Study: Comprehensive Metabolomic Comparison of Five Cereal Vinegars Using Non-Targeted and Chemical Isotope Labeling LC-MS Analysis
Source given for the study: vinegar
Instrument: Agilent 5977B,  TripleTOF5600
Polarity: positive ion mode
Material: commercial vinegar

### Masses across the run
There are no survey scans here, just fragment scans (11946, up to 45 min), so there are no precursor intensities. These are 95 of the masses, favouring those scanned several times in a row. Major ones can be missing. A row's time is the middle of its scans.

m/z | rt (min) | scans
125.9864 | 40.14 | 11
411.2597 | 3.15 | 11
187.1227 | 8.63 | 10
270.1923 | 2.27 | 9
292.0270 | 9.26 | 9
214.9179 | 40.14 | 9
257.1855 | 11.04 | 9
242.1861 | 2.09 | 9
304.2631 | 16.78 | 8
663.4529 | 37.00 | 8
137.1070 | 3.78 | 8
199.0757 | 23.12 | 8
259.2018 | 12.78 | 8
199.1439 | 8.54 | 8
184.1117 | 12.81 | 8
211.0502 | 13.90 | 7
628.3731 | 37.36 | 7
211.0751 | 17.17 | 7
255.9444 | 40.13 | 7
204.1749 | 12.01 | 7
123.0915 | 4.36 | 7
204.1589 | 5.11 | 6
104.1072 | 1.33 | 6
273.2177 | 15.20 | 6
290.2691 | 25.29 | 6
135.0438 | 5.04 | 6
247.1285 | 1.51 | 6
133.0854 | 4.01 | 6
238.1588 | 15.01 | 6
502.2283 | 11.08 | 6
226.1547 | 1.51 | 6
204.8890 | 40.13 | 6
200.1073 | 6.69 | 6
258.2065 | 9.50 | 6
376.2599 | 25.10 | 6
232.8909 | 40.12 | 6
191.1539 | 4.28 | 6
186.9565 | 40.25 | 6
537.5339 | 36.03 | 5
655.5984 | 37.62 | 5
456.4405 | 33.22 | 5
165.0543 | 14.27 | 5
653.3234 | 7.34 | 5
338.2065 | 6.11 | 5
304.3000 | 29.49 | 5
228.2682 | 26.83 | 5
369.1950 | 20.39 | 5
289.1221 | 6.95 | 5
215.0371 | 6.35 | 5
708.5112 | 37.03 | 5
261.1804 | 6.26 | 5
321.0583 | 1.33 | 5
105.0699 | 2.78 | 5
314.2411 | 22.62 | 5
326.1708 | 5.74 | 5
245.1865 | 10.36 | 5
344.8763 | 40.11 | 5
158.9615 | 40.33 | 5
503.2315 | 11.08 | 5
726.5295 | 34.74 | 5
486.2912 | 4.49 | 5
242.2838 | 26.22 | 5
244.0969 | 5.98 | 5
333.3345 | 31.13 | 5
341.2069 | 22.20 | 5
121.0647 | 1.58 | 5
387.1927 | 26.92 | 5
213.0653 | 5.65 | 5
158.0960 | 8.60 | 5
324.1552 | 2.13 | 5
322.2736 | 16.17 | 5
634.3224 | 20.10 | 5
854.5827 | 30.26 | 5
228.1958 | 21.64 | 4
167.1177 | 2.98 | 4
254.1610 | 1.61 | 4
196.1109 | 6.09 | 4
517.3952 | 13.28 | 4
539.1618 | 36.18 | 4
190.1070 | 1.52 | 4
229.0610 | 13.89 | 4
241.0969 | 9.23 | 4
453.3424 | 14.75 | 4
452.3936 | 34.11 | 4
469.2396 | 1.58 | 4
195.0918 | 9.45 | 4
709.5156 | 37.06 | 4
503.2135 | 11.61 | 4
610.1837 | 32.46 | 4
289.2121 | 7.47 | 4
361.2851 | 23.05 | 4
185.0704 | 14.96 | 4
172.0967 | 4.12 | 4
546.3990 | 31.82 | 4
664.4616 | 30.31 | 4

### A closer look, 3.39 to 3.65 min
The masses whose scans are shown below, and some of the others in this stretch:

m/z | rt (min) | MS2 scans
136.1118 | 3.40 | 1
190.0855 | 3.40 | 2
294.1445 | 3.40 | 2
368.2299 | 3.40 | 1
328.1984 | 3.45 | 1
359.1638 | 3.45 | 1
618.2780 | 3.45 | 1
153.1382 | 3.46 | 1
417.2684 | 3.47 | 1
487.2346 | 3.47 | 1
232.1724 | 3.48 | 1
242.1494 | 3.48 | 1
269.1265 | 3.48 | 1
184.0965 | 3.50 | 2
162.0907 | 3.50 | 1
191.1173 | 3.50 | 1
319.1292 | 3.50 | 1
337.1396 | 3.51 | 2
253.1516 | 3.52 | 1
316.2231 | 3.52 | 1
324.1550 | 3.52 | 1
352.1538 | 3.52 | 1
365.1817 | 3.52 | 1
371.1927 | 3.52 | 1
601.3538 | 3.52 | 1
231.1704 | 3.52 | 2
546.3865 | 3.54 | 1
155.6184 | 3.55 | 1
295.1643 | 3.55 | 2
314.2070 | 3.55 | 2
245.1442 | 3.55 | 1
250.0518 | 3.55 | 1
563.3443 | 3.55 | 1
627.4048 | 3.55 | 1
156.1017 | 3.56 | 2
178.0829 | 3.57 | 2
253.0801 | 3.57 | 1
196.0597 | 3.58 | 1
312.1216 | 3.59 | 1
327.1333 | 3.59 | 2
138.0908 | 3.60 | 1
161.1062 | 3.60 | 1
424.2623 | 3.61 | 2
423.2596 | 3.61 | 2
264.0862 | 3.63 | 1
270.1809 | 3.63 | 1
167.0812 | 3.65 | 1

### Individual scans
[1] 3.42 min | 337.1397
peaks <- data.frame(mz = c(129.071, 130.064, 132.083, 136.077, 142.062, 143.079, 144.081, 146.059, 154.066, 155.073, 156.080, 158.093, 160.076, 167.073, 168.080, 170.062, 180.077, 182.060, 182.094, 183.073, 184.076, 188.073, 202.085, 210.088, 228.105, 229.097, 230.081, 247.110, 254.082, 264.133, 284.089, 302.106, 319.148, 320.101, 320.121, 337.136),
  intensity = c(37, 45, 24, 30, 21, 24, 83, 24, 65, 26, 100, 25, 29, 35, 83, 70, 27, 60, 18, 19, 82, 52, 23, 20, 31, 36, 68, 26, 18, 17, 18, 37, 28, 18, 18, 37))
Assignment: Level 4: C16H20N2O6 | [M+H]+.
Annotated peaks:
  254.082 = C15H12NO3+
  230.081 = C13H12NO3+ (C3H9NO3 lost)
  229.097 = C13H13N2O2+ (C3H8O4 lost)
  210.088 = C11H14O4+•
  184.076 = C12H10NO+ (C4H11NO5 lost)
  182.094 = C10H14O3+•
  182.060 = C12H8NO+
  168.080 = C9H12O3+•
  167.073 = C12H9N+•
  160.076 = C10H10NO+ (C6H11NO5 lost)
  156.080 = C11H10N+ (C5H11NO6 lost)
  155.073 = C11H9N+•
  154.066 = C11H8N+ (C5H13NO6 lost)
  144.081 = C10H10N+ (C6H11NO6 lost)
  136.077 = C8H10NO+
  129.071 = C10H9+

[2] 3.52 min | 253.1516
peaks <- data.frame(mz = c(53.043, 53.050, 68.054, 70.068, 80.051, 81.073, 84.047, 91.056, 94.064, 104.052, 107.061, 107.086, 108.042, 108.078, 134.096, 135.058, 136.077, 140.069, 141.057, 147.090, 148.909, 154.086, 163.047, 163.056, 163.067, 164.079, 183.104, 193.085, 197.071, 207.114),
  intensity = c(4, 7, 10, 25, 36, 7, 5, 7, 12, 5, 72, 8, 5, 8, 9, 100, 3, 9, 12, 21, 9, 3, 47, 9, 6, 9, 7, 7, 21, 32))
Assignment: Composition C11H22N2NaO3+; not identified further. This ion alone may not settle the call. Much of the strong signal is not assigned to this ion.

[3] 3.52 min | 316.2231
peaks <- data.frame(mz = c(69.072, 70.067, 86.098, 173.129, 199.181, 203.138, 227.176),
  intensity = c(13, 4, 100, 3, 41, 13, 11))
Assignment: C15H30N3O4+; most likely C15H29N3O4 as [M+H]+. No structure assigned. Confidence 0.99. Class: Polypeptides.
Chance of each structure for C15H29N3O4 [M+H]+:
  Ile-Ile-Ala, CCC(C)C(N)C(=O)NC(C(=O)NC(C)C(=O)O)C(C)CC 0.04
  Leu-Leu-Ala, CC(C)CC(N)C(=O)NC(CC(C)C)C(=O)NC(C)C(=O)O 0.04
  Ile-Leu-Ala, CCC(C)C(N)C(=O)NC(CC(C)C)C(=O)NC(C)C(=O)O 0.04
  Leu-Ile-Ala, CCC(C)C(NC(=O)C(N)CC(C)C)C(=O)NC(C)C(=O)O 0.04
  something else 0.84
Annotated peaks:
  227.176 = C12H23N2O2+ (C3H7NO2 lost)
  199.181 = C11H23N2O+ (C4H7NO3 lost)
  86.098 = C5H12N+

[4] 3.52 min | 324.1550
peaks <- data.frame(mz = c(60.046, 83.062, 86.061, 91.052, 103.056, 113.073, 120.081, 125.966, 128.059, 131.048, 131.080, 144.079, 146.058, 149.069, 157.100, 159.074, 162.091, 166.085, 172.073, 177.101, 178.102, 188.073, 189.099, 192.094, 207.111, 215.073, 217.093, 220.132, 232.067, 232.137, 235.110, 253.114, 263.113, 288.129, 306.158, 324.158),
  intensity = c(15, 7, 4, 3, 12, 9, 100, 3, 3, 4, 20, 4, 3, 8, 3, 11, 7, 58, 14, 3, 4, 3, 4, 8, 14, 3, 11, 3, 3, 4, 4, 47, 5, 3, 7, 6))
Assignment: Likely Ala-Ser-Phe, CC(N)C(=O)NC(CO)C(=O)NC(Cc1ccccc1)C(=O)O or a close isomer (C15H21N3O5, [M+H]+). Confidence 0.74. Class: Polypeptides.
Annotated peaks:
  324.158 = C15H22N3O5+ precursor
  172.073 = C6H10N3O3+ (C9H12O2 lost)
  162.091 = C10H12NO+ (C5H10N2O4 lost)
  120.081 = C8H10N+
  103.056 = C8H7+
  86.061 = C4H8NO+
  83.062 = C4H7N2+

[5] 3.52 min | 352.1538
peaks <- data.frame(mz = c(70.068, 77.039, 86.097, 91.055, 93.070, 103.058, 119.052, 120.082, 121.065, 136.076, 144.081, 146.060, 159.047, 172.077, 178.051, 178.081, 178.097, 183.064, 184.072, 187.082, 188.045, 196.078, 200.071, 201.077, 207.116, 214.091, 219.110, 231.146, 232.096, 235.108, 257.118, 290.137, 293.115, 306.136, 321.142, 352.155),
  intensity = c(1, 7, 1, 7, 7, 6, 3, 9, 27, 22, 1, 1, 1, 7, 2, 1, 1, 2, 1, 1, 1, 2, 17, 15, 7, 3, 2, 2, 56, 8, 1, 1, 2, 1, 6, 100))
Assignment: Composition C21H22NO4+; not identified further. Confidence 0.99.
Annotated peaks:
  352.155 = C21H22NO4+ precursor
  232.096 = C13H14NO3+ (C8H8O lost)
  200.071 = C12H10NO2+ (C9H12O2 lost)
  172.077 = C11H10NO+ (C10H12O3 lost)
  136.076 = C8H10NO+
  121.065 = C8H9O+
  120.082 = C8H10N+
  93.070 = C7H9+
  91.055 = C7H7+
  77.039 = C6H5+

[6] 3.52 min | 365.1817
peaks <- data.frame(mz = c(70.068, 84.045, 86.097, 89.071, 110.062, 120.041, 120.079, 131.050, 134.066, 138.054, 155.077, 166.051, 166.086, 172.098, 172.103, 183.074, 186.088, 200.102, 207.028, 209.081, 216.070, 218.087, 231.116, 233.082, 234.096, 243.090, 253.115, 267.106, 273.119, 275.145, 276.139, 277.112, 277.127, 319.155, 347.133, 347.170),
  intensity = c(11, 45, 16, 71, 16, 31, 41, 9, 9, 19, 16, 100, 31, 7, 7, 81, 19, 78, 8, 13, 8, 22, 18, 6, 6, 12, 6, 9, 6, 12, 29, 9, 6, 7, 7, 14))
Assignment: [M+H]+ of C17H24N4O5; a weak lead is Ala-Gln-Phe, CC(N)C(=O)NC(CCC(N)=O)C(=O)NC(Cc1ccccc1)C(=O)O or something close to it. Confidence 0.68.
Annotated peaks:
  276.139 = C17H16N4+•
  273.119 = C10H17N4O5+ (C7H8 lost)
  243.090 = C14H13NO3+•
  209.081 = C11H13O4+ (C6H12N4O lost)
  207.028 = C10H7O5+ (C7H18N4 lost)
  200.102 = C8H14N3O3+ (C9H11NO2 lost)
  186.088 = C7H12N3O3+ (C10H13NO2 lost)
  172.098 = C8H14NO3+ (C9H11N3O2 lost)
  166.086 = C9H12NO2+ (C8H13N3O3 lost)
  166.051 = C8H8NO3+ (C9H17N3O2 lost)
  131.050 = C9H7O+
  89.071 = C3H9N2O+
  86.097 = C5H12N+
  84.045 = C4H6NO+

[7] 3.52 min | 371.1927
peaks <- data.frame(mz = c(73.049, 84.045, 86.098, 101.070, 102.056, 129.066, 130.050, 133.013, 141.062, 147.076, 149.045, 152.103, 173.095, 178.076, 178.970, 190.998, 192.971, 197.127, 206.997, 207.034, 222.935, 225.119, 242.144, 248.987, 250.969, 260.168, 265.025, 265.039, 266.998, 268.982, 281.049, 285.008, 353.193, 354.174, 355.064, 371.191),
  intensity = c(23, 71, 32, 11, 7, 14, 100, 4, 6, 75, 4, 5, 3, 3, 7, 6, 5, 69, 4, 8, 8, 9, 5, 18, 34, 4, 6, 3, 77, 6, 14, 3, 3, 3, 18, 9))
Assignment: C16H27N4O6+; most likely C16H26N4O6 as [M+H]+. No structure assigned.

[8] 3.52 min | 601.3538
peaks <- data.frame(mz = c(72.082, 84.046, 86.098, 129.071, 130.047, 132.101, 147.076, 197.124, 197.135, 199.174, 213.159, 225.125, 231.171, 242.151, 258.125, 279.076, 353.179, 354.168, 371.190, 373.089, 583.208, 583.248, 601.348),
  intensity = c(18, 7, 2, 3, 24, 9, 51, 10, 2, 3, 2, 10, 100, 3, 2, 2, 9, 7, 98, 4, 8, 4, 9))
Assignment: C27H49N6O9+; most likely C27H48N6O9 as [M+H]+. No structure assigned. Confidence 0.95. Class: Carboxylic acids and derivatives.
Annotated peaks:
  371.190 = C11H27N6O8+
  354.168 = C16H24N3O6+
  353.179 = C11H25N6O7+
  231.171 = C11H23N2O3+
  225.125 = C11H17N2O3+
  197.124 = C5H17N4O4+
  147.076 = C5H11N2O3+

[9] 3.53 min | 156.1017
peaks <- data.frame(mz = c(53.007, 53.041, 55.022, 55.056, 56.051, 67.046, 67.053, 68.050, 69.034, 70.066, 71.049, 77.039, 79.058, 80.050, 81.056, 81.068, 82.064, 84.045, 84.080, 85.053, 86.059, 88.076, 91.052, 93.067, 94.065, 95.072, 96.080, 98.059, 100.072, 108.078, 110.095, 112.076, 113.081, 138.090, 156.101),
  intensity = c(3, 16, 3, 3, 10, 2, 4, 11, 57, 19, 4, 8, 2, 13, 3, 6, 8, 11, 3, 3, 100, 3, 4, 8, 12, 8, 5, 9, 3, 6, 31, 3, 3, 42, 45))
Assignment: C8H14NO2+; most likely C8H13NO2 as [M+H]+. No structure assigned. Confidence 0.97.
Annotated peaks:
  156.101 = C8H14NO2+ precursor
  96.080 = C6H10N+ (C2H4O2 lost)
  94.065 = C6H8N+ (C2H6O2 lost)
  86.059 = C4H8NO+ (C4H6O lost)
  84.045 = C4H6NO+ (C4H8O lost)
  82.064 = C5H8N+ (C3H6O2 lost)
  80.050 = C5H6N+ (C3H8O2 lost)
  77.039 = C6H5+
  71.049 = C4H7O+ (C4H7NO lost)
  70.066 = C4H8N+ (C4H6O2 lost)
  69.034 = C4H5O+ (C4H9NO lost)
  68.050 = C4H6N+ (C4H8O2 lost)

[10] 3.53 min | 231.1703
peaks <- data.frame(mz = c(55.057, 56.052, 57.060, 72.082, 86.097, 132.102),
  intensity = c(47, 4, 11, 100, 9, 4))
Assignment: [M+H]+ of C11H22N2O3; a weak lead is Valylleucine, CC(C)CC(NC(=O)C(N)C(C)C)C(=O)O or something close to it. Confidence 0.53. Class: Carboxylic acids and derivatives.
Annotated peaks:
  132.102 = C6H14NO2+ (C5H9NO lost)
  86.097 = C5H12N+ (C6H11NO3 lost)
  72.082 = C4H10N+ (C7H13NO3 lost)

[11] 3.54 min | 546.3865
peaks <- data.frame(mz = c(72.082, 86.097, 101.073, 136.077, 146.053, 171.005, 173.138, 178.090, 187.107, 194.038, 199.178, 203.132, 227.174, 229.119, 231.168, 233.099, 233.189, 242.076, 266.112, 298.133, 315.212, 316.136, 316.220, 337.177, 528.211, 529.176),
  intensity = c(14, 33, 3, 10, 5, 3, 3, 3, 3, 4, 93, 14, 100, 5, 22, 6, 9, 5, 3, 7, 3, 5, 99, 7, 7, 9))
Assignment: Low-mass fragments fit 136.077 C8H10NO+, 86.097 C5H12N+, 72.082 C4H10N+. No formula scored well. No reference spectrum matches.

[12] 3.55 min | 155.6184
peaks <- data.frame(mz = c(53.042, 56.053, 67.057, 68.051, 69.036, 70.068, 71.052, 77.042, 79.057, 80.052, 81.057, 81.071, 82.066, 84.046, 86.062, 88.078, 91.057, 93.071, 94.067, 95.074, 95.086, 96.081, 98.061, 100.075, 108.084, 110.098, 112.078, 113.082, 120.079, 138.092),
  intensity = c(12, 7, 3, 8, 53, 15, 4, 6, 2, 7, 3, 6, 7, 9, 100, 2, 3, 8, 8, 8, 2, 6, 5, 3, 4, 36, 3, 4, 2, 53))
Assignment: No formula scored well. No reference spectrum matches.

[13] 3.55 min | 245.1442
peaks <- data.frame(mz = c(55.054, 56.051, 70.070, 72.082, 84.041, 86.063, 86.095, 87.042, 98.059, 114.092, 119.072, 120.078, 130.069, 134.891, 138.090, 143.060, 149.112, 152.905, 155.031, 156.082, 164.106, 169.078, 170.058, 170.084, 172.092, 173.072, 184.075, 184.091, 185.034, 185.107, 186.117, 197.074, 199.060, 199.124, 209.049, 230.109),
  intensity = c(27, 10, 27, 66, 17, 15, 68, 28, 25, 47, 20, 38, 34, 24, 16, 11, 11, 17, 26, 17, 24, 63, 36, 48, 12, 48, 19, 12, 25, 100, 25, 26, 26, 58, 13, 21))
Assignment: Low-mass fragments fit 72.082 C4H10N+. No formula scored well. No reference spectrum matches.

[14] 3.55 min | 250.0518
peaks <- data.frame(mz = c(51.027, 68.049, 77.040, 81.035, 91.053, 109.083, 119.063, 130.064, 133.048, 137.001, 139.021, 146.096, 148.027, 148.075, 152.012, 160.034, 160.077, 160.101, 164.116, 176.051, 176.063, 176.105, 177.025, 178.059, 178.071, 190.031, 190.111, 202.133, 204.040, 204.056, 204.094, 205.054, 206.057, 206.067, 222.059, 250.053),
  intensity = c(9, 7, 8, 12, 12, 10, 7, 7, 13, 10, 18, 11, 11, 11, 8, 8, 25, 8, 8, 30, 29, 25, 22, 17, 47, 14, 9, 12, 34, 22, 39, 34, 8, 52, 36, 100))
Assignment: Mass differences fit C2H4O2 to 190.031. Low-mass fragments fit 81.035 C5H5O+. No formula scored well. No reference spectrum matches.

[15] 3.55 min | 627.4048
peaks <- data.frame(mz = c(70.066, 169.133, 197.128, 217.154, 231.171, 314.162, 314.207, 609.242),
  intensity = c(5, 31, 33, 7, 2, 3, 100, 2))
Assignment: Tentative composition C30H55N6O8+. This ion alone may not settle the call. Confidence 0.67.
Annotated peaks:
  314.207 = C15H28N3O4+
  217.154 = C10H21N2O3+
  197.128 = C10H17N2O2+
  169.133 = C9H17N2O+
  70.066 = C4H8N+

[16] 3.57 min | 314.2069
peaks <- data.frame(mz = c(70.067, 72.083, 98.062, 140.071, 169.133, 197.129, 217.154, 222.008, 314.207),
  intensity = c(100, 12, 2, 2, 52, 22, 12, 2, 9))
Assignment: Tentative composition C15H28N3O4+. This ion alone may not settle the call. Much of the strong signal is not assigned to this ion.

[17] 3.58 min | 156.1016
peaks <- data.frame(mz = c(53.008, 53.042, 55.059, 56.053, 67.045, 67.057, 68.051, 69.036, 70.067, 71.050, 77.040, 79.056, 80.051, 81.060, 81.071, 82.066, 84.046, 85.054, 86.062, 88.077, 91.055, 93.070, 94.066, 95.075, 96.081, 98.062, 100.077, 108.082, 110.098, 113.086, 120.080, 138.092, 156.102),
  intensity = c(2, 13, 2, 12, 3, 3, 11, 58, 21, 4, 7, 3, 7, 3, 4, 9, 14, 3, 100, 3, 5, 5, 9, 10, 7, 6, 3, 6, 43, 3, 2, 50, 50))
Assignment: Tentative composition C8H14NO2+. This ion alone may not settle the call. Much of the strong signal is not assigned to this ion.

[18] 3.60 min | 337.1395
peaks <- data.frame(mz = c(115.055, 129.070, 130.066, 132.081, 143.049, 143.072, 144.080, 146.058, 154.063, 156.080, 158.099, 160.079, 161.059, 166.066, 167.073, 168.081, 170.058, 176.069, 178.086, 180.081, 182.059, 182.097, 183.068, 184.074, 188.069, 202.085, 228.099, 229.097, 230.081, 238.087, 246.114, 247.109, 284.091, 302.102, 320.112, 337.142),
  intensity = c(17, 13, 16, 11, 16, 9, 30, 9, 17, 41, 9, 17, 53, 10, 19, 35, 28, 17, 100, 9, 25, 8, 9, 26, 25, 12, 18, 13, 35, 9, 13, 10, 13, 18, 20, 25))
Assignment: C16H21N2O6+; most likely C16H20N2O6 as [M+H]+. No structure assigned. Confidence 0.85.
Annotated peaks:
  337.142 = C16H21N2O6+ precursor
  320.112 = C16H18NO6+ (NH3 lost)
  302.102 = C16H16NO5+ (H2O + NH3 lost)
  284.091 = C16H14NO4+ (2 H2O + NH3 lost)
  247.109 = C13H15N2O3+ (C3H6O3 lost)
  246.114 = C14H16NO3+ (C2H5NO3 lost)
  238.087 = C15H12NO2+
  230.081 = C13H12NO3+ (C3H9NO3 lost)
  229.097 = C13H13N2O2+ (C3H8O4 lost)
  228.099 = C11H16O5+•
  182.097 = C13H12N+ (C3H9NO6 lost)
  182.059 = C9H10O4+•
  180.081 = C13H10N+
  178.086 = C10H12NO2+ (C6H9NO4 lost)
  170.058 = C8H10O4+•
  168.081 = C12H10N+ (C4H11NO6 lost)
  167.073 = C12H9N+•
  166.066 = C12H8N+
  161.059 = C10H9O2+ (C6H12N2O4 lost)
  156.080 = C11H10N+ (C5H11NO6 lost)
  154.063 = C8H10O3+•
  144.080 = C10H10N+ (C6H11NO6 lost)
  143.072 = C7H11O3+ (C9H10N2O3 lost)
  143.049 = C10H7O+ (C6H14N2O5 lost)
  132.081 = C9H10N+
  130.066 = C9H8N+
  129.070 = C10H9+
  115.055 = C9H7+

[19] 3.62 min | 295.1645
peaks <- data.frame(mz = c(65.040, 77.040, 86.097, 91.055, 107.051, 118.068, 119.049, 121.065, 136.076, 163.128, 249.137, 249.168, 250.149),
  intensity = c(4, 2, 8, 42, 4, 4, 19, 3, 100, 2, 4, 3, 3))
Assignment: H-Tyr-Leu-OH, CC(C)CC(NC(=O)C(N)Cc1ccc(O)cc1)C(=O)O or a close isomer (C15H22N2O4, [M+H]+). Confidence 0.92. Class: Carboxylic acids and derivatives.
Chance of each structure for C15H22N2O4 [M+H]+:
  H-Tyr-Leu-OH, CC(C)CC(NC(=O)C(N)Cc1ccc(O)cc1)C(=O)O 0.20
  H-Tyr-Ile-OH, CCC(C)C(NC(=O)C(N)Cc1ccc(O)cc1)C(=O)O 0.09
  something else 0.71
Annotated peaks:
  136.076 = C8H10NO+ (C7H13NO3 lost)
  119.049 = C8H7O+ (C7H16N2O3 lost)
  91.055 = C7H7+
  86.097 = C5H12N+

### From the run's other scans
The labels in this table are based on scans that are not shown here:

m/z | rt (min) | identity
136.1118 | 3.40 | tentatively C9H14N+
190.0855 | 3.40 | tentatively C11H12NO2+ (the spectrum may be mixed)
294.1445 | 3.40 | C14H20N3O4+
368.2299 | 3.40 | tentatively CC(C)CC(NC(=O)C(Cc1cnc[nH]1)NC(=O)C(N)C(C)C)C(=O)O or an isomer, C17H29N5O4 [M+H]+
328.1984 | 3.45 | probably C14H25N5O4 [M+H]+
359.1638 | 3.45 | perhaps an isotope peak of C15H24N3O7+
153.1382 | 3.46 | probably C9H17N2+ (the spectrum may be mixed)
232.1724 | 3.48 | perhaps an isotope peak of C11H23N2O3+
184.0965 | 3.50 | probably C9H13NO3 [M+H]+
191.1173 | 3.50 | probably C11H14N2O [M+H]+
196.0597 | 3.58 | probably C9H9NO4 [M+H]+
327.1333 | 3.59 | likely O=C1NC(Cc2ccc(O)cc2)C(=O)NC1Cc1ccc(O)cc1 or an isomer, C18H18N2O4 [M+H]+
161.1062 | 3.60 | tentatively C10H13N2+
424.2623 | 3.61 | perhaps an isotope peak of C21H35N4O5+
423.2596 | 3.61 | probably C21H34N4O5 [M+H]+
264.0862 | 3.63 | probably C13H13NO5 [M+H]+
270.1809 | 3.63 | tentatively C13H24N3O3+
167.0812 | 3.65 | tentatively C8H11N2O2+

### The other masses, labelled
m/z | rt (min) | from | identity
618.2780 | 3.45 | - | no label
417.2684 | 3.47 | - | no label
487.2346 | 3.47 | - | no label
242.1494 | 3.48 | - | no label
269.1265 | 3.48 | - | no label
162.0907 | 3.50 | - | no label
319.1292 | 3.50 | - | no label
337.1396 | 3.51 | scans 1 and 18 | probably C16H20N2O6 [M+H]+
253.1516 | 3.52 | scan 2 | probably C11H22N2NaO3+ (the spectrum may be mixed)
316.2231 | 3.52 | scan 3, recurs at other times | probably C15H29N3O4 [M+H]+ (perhaps background, or a peak's tail)
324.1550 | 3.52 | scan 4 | likely Ala-Ser-Phe or an isomer, C15H21N3O5 [M+H]+
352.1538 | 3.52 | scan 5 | C21H22NO4+
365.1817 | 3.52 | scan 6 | tentatively Ala-Gln-Phe or an isomer, C17H24N4O5 [M+H]+
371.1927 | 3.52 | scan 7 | probably C16H26N4O6 [M+H]+
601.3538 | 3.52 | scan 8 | probably C27H48N6O9 [M+H]+
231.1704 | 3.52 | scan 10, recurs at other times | tentatively Valylleucine or an isomer, C11H22N2O3 [M+H]+ (perhaps background, or a peak's tail)
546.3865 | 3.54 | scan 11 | no label
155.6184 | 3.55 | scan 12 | no label
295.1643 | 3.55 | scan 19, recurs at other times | H-Tyr-Leu-OH or an isomer, C15H22N2O4 [M+H]+ (perhaps background, or a peak's tail)
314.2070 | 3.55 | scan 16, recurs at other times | tentatively C15H28N3O4+ (the spectrum may be mixed) (perhaps background, or a peak's tail)
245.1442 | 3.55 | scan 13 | no label
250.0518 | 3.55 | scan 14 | no label
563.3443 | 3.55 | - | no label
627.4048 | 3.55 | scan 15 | tentatively C30H55N6O8+
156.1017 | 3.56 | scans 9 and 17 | probably C8H13NO2 [M+H]+
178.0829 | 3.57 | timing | probably [M+Na]+ of the molecule that gives 156.1017 (C8H13NO2)
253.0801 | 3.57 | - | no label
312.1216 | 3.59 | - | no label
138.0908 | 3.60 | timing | probably [M+H-H2O]+ of the molecule that gives 156.1017 (C8H13NO2)

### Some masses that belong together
- At 3.56 min, 3 masses probably come from one molecule, C8H13NO2: 156.1017 [M+H]+, 178.0829 [M+Na]+ and 138.0908 [M+H-H2O]+.